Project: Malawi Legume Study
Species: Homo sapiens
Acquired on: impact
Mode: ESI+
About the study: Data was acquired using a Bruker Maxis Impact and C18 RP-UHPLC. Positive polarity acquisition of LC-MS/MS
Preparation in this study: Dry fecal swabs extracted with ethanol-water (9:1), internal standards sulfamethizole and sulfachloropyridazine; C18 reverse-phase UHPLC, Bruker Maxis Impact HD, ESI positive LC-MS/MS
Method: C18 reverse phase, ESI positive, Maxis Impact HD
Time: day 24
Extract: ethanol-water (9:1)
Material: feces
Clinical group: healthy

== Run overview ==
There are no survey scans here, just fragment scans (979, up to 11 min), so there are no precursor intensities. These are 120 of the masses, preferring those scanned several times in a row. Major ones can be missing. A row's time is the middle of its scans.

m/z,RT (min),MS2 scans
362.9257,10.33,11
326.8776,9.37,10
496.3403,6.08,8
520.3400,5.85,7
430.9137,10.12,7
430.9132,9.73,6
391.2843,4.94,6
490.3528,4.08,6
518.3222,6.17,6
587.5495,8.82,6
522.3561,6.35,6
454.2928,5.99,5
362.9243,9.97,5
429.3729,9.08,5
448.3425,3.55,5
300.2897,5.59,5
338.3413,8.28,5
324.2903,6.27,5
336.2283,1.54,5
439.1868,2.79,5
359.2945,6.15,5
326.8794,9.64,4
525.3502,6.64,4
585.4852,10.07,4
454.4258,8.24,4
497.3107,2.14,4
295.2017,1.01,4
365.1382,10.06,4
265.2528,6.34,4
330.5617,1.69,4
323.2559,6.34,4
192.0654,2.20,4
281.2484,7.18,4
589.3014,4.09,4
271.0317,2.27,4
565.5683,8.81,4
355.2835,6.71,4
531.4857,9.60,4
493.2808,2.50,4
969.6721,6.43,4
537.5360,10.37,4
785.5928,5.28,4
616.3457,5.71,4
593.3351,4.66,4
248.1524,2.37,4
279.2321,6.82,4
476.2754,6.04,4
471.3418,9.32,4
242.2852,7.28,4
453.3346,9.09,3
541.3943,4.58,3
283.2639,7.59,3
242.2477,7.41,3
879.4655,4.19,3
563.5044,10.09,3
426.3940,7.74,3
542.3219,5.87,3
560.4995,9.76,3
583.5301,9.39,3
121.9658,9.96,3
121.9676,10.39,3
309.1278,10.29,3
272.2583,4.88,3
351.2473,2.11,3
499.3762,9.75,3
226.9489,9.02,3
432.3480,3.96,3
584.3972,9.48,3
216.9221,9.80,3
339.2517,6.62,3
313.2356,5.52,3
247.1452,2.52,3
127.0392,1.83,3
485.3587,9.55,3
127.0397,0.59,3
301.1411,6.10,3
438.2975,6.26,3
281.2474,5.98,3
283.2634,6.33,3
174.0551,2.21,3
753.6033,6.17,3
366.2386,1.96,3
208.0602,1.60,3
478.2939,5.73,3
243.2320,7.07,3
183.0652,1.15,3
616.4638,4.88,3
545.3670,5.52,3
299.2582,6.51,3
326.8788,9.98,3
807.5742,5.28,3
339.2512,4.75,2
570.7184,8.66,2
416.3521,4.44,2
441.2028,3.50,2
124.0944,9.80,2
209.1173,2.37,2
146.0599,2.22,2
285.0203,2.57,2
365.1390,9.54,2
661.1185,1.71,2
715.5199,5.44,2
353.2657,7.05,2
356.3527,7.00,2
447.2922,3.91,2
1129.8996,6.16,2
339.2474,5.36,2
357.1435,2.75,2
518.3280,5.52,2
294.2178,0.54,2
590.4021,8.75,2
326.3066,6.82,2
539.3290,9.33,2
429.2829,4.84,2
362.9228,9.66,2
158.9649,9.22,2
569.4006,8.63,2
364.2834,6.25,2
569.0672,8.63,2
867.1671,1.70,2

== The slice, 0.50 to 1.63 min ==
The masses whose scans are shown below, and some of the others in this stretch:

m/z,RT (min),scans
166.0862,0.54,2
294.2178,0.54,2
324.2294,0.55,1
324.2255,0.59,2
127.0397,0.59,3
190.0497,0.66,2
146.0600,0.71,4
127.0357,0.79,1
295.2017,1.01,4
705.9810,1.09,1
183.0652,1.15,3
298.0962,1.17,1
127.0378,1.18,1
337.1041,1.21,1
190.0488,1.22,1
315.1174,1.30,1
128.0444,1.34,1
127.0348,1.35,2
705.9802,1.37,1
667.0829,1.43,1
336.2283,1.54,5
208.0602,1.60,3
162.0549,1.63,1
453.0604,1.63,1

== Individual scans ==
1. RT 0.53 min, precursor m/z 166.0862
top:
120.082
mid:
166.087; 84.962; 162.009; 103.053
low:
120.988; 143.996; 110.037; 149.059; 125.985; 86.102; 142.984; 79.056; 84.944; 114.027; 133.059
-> The ion is C9H12NO2+. This scan alone may not settle the call.

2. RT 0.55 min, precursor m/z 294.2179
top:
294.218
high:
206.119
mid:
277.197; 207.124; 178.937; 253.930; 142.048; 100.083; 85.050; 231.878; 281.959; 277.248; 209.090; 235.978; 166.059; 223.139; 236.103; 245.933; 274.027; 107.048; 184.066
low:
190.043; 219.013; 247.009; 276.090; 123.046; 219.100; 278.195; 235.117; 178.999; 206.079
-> The ion is C16H28N3O2+. This scan alone may not settle the call.

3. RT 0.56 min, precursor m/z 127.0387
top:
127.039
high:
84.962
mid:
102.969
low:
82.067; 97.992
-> Ion formula probably C6H7O3+.

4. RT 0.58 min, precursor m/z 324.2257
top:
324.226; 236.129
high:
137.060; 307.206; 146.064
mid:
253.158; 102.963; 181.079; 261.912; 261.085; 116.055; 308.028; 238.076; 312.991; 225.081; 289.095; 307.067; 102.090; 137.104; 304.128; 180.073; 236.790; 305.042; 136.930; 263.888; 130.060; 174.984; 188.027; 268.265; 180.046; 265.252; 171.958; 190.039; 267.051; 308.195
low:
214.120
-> Ion formula probably C17H30N3O3+. This scan alone may not settle the call.

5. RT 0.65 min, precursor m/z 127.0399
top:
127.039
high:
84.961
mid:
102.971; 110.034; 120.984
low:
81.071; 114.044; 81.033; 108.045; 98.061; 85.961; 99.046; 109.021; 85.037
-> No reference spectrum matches. No confident formula.

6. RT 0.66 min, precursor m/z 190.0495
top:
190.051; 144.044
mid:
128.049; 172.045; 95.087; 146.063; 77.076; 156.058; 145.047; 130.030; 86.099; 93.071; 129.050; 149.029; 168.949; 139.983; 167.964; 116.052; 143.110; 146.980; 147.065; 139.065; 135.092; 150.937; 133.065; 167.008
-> Ion C10H8NO3+, likely [M+H]+ of C10H7NO3; structure open.

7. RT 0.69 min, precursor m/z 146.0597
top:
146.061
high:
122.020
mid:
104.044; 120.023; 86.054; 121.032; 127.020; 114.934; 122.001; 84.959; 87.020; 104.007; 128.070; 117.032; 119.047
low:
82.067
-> Ion formula probably C9H8NO+. This scan alone may not settle the call.

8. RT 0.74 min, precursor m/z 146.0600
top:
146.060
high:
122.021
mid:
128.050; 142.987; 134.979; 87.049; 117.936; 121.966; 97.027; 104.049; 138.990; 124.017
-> The ion is C9H8NO+.

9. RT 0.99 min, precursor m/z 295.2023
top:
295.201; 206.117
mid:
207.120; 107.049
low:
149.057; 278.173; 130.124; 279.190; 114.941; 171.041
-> Ion C16H27N2O3+, likely [M+H]+ of C16H26N2O3; structure open. This scan alone may not settle the call.
Peak assignments: 295.201 = precursor; 206.117 = C12H16NO2+; 107.049 = C7H7O+

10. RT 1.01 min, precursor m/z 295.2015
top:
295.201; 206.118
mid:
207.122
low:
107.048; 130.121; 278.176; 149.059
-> Ion C16H27N2O3+, likely [M+H]+ of C16H26N2O3; structure open.
Candidates for C16H26N2O3 [M+H]+, with the chance of each: 20% O=C(CCc1ccc(O)cc1)NCCCNCCCCO (in silico); 80% none of these
Peak assignments: 295.201 = precursor; 206.118 = C12H16NO2+; 107.048 = C7H7O+

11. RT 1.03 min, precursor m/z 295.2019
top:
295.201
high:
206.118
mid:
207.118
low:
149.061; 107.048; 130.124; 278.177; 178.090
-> Ion C16H27N2O3+, likely [M+H]+ of C16H26N2O3; structure open. This scan alone may not settle the call.
Peak assignments: 295.201 = precursor; 206.118 = C12H16NO2+; 149.061 = C9H9O2+

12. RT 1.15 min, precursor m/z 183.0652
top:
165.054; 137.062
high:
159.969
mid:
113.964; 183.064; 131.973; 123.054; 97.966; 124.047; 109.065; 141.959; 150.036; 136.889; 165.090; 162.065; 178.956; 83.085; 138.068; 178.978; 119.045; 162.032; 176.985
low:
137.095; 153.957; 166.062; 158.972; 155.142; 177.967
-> The ion is C9H11O4+.

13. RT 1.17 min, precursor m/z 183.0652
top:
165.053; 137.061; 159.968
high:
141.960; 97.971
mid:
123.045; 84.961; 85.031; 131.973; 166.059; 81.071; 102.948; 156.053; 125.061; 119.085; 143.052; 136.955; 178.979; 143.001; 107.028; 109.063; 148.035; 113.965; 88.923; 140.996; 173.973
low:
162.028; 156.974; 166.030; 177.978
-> The ion is C9H11O4+. This scan alone may not settle the call.

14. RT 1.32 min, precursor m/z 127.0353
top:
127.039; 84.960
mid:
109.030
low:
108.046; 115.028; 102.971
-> Reads as inorganic or metal-containing ion.

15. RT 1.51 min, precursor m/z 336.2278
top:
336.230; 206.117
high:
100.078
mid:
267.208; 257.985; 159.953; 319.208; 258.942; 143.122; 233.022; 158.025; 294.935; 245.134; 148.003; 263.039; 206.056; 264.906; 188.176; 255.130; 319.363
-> The ion is C18H30N3O3+. This scan alone may not settle the call.

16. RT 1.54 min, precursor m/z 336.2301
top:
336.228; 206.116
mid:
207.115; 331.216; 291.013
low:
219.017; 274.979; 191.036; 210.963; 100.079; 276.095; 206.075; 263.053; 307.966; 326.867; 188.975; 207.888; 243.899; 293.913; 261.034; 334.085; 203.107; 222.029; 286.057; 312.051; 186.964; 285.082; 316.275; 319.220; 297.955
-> Ion formula probably C18H30N3O3+. This scan alone may not settle the call.

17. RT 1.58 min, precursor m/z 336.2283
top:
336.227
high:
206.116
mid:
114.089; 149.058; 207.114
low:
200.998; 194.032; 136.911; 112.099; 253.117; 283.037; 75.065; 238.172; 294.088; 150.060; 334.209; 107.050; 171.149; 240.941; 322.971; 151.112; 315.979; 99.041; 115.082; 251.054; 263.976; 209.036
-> Ion C18H30N3O3+, likely [M+H]+ of C18H29N3O3; structure open. Class: Phenols. This scan alone may not settle the call.
Candidates for C18H29N3O3 [M+H]+, with the chance of each: 18% CC(=O)NCCCCNCCCNC(=O)CCc1ccc(O)cc1 (in silico); 82% none of these
Peak assignments: 336.227 = precursor; 207.114 = C11H15N2O2+; 206.116 = C12H16NO2+; 171.149 = C9H19N2O+; 151.112 = C10H15O+; 107.050 = C7H7O+

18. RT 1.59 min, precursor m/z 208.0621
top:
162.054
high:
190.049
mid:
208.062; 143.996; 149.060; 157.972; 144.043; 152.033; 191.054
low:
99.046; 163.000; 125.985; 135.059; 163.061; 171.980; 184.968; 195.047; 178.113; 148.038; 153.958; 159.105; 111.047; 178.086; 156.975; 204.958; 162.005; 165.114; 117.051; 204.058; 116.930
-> Reads as calcium adduct ion (CaC6H16O5+).

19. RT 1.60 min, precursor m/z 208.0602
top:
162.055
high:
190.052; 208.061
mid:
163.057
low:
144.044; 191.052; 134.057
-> Ion C10H10NO4+, likely [M+H]+ of C10H9NO4; structure open. This scan alone may not settle the call.
Peak assignments: 208.061 = precursor; 162.055 = C9H8NO2+; 144.044 = C9H6NO+

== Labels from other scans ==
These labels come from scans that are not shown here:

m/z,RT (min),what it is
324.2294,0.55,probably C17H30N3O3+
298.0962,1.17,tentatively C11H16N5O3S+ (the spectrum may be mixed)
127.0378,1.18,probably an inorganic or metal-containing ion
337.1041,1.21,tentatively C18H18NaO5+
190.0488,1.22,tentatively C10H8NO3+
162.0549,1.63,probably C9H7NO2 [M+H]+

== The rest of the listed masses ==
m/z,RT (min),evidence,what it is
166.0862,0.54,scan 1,probably C9H12NO2+
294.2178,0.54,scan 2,probably C16H28N3O2+
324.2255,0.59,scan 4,tentatively C17H30N3O3+
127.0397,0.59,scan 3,tentatively C6H7O3+
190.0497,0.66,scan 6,probably C10H7NO3 [M+H]+
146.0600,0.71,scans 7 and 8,tentatively C9H8NO+
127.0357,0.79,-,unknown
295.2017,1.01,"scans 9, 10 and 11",probably C16H26N2O3 [M+H]+
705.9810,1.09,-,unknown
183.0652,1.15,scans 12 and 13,probably C9H11O4+
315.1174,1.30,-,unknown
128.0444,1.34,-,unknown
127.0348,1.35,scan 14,probably an inorganic or metal-containing ion
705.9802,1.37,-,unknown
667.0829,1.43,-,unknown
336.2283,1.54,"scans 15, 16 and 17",probably C18H29N3O3 [M+H]+
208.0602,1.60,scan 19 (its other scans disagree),probably C10H9NO4 [M+H]+
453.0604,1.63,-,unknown